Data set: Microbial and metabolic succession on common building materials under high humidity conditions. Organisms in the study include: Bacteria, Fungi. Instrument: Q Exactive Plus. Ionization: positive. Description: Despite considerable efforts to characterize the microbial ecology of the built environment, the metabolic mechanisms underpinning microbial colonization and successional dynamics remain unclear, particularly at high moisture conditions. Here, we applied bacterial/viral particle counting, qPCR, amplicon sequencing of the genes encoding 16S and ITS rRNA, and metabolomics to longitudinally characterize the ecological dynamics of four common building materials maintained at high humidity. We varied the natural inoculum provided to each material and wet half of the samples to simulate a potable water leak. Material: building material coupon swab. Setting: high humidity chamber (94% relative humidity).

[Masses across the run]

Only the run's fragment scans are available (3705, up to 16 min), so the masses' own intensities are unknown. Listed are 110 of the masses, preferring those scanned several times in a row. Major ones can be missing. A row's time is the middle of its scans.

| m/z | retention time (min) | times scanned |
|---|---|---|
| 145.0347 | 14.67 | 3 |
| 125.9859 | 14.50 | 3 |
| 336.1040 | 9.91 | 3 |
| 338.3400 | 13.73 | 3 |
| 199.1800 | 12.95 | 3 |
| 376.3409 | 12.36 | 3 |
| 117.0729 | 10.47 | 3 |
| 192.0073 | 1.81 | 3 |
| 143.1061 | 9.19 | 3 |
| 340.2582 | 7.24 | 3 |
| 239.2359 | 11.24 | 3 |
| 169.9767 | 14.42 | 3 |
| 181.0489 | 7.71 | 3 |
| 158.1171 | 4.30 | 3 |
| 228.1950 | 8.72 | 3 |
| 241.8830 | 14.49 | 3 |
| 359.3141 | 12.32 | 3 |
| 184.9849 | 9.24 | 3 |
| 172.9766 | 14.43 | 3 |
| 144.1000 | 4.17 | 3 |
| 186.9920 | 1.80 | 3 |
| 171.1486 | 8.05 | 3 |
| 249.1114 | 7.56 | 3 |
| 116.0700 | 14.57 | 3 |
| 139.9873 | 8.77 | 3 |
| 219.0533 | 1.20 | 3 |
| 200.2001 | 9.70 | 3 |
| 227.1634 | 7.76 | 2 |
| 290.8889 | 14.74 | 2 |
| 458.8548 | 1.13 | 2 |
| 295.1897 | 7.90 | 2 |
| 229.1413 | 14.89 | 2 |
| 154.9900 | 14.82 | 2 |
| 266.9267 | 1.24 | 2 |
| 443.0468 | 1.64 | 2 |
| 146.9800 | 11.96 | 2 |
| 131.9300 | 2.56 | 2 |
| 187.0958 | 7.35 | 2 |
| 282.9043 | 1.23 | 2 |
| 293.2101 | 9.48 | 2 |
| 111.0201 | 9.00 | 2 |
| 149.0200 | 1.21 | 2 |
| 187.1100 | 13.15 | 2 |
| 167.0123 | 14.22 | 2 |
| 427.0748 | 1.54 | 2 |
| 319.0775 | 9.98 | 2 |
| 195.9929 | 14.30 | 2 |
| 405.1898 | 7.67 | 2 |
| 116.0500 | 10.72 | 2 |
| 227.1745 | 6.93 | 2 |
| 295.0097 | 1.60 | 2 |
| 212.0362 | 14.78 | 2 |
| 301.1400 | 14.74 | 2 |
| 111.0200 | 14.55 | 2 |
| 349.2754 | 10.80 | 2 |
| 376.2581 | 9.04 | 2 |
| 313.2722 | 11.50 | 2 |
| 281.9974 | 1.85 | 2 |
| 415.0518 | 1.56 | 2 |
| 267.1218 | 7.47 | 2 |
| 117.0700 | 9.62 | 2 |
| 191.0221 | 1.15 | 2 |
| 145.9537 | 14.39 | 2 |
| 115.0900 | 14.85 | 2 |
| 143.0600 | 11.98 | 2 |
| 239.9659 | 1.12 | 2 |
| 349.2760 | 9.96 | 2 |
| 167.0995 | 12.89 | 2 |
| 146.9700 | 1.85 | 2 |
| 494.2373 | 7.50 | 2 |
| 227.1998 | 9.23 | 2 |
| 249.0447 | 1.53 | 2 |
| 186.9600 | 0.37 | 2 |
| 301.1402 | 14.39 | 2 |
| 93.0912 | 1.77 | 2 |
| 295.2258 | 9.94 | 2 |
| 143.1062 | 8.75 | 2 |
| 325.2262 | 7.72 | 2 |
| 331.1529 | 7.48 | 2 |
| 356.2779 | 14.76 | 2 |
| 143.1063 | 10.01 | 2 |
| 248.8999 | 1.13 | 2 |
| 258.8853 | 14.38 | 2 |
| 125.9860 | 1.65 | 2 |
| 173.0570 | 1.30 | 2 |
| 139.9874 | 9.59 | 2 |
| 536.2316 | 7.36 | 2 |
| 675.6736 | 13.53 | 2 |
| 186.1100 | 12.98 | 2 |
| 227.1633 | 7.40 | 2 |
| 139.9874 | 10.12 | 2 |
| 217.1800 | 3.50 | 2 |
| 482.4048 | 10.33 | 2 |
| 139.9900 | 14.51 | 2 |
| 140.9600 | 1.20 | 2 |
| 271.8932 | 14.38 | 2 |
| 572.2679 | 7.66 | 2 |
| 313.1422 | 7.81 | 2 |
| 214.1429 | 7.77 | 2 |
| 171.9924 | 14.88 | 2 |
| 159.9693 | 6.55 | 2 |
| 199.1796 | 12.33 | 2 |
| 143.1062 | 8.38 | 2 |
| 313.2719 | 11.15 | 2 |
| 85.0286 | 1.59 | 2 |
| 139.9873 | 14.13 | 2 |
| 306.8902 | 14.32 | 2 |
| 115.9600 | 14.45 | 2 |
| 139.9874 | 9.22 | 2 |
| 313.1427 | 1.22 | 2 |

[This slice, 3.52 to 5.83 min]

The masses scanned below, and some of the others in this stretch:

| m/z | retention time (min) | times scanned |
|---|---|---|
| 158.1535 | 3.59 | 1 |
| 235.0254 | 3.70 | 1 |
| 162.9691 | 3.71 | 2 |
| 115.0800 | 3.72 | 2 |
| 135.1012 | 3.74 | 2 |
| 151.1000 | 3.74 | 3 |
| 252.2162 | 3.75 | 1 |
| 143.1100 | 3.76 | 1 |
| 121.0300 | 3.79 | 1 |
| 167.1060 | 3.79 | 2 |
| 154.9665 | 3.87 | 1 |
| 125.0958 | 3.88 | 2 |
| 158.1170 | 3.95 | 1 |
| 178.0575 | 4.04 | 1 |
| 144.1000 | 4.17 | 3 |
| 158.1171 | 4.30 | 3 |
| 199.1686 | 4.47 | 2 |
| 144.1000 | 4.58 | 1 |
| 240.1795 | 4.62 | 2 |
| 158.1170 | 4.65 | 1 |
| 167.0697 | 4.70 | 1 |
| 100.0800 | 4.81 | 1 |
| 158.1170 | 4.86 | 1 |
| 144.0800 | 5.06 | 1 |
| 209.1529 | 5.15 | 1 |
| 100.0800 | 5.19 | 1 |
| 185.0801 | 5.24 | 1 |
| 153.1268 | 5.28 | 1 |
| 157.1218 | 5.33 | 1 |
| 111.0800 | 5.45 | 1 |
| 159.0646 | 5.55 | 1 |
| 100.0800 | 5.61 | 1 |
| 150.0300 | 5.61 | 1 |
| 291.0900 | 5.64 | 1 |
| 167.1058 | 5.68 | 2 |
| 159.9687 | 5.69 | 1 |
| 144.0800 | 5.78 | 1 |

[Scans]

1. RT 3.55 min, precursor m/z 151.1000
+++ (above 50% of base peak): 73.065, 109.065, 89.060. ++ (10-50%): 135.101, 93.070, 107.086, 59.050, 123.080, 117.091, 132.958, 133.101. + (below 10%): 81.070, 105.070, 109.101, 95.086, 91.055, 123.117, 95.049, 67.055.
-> Small ions: 109.101 C8H13+, 107.086 C8H11+, 105.070 C8H9+, 95.086 C7H11+, 93.070 C7H9+, 91.055 C7H7+, 81.070 C6H9+.

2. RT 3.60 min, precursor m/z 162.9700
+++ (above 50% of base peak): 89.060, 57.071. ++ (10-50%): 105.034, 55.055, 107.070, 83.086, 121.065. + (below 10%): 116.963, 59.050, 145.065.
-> Unknown.

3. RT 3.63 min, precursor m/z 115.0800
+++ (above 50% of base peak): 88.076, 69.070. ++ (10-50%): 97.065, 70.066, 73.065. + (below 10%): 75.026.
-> Not annotated.

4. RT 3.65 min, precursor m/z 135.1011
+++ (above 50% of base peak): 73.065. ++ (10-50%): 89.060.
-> [M+H]+ of C6H14O3, probably 2-(2-Ethoxyethoxy)ethanol, CCOCCOCCO. Likely class: Organooxygen compounds.
Ranked candidates for C6H14O3 [M+H]+: 2-(2-Ethoxyethoxy)ethanol, CCOCCOCCO: 80%; none of these: 20%
Peak formulas, by exact mass: 73.065 C4H9O+ (*CCOCC); 89.060 C4H9O2+ (C2H6O lost)

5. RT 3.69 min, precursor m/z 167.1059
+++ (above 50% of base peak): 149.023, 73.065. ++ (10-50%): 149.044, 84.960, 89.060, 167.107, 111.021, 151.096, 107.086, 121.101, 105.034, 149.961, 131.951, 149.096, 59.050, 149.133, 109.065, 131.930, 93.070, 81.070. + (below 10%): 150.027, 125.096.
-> Best ion formula, uncertain: C10H15O2+. Some main peaks are unassigned, so the spectrum may be mixed.

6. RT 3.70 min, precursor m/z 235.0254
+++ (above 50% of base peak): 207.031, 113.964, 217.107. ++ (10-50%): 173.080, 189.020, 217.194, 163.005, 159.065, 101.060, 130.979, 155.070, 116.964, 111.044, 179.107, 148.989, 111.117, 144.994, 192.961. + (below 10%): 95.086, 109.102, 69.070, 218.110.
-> Probably not a sample metabolite as such: iron adduct ion, FeC7H15O5+.

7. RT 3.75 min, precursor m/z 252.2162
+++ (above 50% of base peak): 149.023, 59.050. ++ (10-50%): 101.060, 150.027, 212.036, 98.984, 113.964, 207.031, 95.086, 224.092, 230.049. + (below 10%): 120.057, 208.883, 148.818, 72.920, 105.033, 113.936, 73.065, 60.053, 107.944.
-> No confident match or formula.

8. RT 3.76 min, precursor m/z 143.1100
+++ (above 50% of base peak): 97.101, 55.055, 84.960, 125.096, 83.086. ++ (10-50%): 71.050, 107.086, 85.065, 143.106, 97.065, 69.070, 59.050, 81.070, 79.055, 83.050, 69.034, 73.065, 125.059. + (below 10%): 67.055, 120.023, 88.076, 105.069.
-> Unknown.

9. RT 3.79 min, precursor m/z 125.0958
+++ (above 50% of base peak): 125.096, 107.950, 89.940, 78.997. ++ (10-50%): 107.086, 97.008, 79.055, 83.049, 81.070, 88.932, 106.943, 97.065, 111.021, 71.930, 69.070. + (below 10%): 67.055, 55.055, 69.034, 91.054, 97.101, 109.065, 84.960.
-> Ion formula C8H13O+; adduct and structure open. A better scan would help confirm this. Some main peaks are unassigned, so the spectrum may be mixed.

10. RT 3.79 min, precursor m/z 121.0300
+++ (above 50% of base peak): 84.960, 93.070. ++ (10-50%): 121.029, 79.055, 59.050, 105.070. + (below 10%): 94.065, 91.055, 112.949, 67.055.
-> Best ion formula, uncertain: C7H5O2+. Some main peaks are unassigned, so the spectrum may be mixed.

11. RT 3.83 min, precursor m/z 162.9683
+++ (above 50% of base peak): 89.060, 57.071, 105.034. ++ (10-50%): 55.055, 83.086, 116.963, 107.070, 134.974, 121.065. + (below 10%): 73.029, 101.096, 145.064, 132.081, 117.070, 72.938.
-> Neutral losses: CO to 134.974, CH2O2 to 116.963.

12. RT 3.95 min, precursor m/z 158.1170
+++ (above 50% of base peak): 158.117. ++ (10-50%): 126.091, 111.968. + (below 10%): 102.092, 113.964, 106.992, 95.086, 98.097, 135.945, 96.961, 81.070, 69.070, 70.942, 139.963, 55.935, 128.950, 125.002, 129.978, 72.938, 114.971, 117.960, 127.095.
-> Ion C8H16NO2+, likely [M+H]+ of C8H15NO2; structure open.
Peak formulas, by exact mass: 69.070 C5H9+ (C3H7NO2 lost); 81.070 C6H9+ (C2H7NO2 lost); 95.086 C7H11+ (CH5NO2 lost); 98.097 C6H12N+ (C2H4O2 lost); 102.092 C5H12NO+ (C3H4O lost); 126.091 C7H12NO+ (CH4O lost); 158.117 precursor

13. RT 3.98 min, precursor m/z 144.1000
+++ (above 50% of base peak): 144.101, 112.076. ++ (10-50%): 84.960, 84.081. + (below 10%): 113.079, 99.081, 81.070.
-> Ion formula C7H14NO2+; adduct and structure open.
Peak formulas, by exact mass: 81.070 C6H9+ (CH5NO2 lost); 84.081 C5H10N+ (C2H4O2 lost); 99.081 C6H11O+ (CH3NO lost); 112.076 C6H10NO+ (CH4O lost); 144.101 precursor

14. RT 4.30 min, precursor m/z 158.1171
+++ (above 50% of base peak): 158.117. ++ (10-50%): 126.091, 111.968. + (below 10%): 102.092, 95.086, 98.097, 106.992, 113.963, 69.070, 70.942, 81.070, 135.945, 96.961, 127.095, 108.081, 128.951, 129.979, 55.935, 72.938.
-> Ion C8H16NO2+, likely [M+H]+ of C8H15NO2; structure open.
Peak formulas, by exact mass: 69.070 C5H9+ (C3H7NO2 lost); 81.070 C6H9+ (C2H7NO2 lost); 95.086 C7H11+ (CH5NO2 lost); 98.097 C6H12N+ (C2H4O2 lost); 102.092 C5H12NO+ (C3H4O lost); 108.081 C7H10N+; 126.091 C7H12NO+ (CH4O lost); 158.117 precursor

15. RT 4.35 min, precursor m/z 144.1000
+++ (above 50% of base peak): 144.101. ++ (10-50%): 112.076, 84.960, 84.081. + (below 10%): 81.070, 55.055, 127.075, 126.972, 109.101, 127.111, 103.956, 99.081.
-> Ion formula C7H14NO2+; adduct and structure open.
Peak formulas, by exact mass: 55.055 C4H7+ (C3H7NO2 lost); 81.070 C6H9+ (CH5NO2 lost); 84.081 C5H10N+ (C2H4O2 lost); 99.081 C6H11O+ (CH3NO lost); 112.076 C6H10NO+ (CH4O lost); 127.075 C7H11O2+ (NH3 lost); 144.101 precursor

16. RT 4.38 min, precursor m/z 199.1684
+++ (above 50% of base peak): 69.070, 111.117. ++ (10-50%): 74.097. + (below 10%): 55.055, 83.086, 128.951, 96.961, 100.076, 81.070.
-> Ion C12H23O2+, likely [M+H]+ of C12H22O2; structure open.
Peak formulas, by exact mass: 55.055 C4H7+; 69.070 C5H9+; 81.070 C6H9+; 83.086 C6H11+; 111.117 C8H15+ (C4H8O2 lost)

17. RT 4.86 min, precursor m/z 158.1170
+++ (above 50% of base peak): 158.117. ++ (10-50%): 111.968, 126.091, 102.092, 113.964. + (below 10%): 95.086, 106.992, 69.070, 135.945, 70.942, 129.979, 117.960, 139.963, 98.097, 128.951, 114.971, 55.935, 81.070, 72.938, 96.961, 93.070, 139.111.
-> Ion C8H16NO2+, likely [M+H]+ of C8H15NO2; structure open.

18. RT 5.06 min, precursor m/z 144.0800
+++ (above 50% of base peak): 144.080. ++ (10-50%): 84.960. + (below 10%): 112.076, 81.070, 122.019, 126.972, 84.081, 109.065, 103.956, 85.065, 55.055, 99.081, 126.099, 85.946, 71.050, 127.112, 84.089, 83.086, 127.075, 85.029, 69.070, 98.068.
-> Small ions: 83.086 C6H11+, 81.070 C6H9+, 55.055 C4H7+.

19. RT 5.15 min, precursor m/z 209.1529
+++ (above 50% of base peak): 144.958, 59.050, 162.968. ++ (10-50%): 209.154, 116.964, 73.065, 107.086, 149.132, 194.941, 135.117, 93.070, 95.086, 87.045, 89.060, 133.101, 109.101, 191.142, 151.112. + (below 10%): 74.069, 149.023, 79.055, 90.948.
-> Best ion formula, uncertain: C13H21O2+.
Peak formulas, by exact mass: 59.050 C3H7O+; 73.065 C4H9O+; 79.055 C6H7+; 87.045 C4H7O2+; 93.070 C7H9+; 95.086 C7H11+; 107.086 C8H11+; 109.101 C8H13+; 133.101 C10H13+ (C3H8O2 lost); 135.117 C10H15+ (C3H6O2 lost); 149.132 C11H17+ (C2H4O2 lost); 151.112 C10H15O+ (C3H6O lost); 191.142 C13H19O+ (H2O lost); 209.154 precursor

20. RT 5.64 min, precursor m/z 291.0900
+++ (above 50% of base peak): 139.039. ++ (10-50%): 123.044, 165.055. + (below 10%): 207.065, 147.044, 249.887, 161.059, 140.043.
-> Candidate ion formulas, none certain: C12H19O6S+ 0.18.

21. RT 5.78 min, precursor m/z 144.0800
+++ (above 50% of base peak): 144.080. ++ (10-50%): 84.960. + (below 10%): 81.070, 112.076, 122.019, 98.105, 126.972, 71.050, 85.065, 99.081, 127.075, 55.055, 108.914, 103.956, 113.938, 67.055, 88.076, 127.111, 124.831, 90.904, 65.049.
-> Small ions: 81.070 C6H9+, 67.055 C5H7+, 55.055 C4H7+.

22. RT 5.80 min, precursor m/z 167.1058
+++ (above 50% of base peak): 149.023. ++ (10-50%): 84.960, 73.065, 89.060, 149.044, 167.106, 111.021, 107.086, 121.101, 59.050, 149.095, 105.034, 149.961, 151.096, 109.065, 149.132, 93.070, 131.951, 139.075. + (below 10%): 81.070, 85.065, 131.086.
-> Ion C10H15O2+, likely [M+H]+ of C10H14O2; structure open.

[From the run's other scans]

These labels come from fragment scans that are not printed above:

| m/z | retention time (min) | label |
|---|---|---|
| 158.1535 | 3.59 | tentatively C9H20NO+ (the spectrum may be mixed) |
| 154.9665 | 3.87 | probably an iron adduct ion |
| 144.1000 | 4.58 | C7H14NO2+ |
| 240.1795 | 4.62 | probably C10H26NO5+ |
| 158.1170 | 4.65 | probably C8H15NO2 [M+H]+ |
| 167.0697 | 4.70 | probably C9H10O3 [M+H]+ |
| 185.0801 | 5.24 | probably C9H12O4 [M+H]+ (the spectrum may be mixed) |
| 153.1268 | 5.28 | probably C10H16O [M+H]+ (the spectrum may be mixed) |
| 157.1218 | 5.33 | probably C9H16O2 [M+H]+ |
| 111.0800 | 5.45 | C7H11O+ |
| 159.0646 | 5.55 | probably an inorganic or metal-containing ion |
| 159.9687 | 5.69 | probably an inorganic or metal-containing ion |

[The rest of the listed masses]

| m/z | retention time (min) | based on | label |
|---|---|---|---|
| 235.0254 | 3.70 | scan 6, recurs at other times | probably an iron adduct ion (perhaps background, or a peak's tail) |
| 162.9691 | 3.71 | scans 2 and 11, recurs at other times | not assigned (perhaps background, or a peak's tail) |
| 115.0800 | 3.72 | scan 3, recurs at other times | not assigned (perhaps background, or a peak's tail) |
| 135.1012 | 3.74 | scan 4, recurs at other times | likely 2-(2-Ethoxyethoxy)ethanol, C6H14O3 [M+H]+, usually a lab contaminant (perhaps background, or a peak's tail) |
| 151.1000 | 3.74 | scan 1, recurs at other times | not assigned (perhaps background, or a peak's tail) |
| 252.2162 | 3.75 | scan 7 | not assigned |
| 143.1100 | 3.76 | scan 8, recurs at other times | not assigned (perhaps background, or a peak's tail) |
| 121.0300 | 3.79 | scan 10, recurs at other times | tentatively C7H5O2+ (the spectrum may be mixed) (perhaps background, or a peak's tail) |
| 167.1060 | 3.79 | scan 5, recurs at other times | tentatively C10H15O2+ (the spectrum may be mixed) (perhaps background, or a peak's tail) |
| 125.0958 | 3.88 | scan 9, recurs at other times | probably C8H13O+ (the spectrum may be mixed) (perhaps background, or a peak's tail) |
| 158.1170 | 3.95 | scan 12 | probably C8H15NO2 [M+H]+ |
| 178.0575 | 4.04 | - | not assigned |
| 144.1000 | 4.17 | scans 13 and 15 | C7H14NO2+ |
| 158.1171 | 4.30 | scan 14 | probably C8H15NO2 [M+H]+ |
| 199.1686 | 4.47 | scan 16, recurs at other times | probably C12H22O2 [M+H]+ (perhaps background, or a peak's tail) |
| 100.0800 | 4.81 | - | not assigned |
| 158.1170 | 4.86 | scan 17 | probably C8H15NO2 [M+H]+ |
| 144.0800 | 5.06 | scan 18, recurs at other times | not assigned (perhaps background, or a peak's tail) |
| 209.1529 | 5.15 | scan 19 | tentatively C13H21O2+ |
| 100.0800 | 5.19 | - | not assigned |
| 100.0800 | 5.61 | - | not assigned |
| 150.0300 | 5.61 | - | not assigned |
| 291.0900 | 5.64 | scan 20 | not assigned |
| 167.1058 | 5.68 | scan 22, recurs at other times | probably C10H14O2 [M+H]+ (perhaps background, or a peak's tail) |
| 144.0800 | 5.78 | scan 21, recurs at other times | not assigned (perhaps background, or a peak's tail) |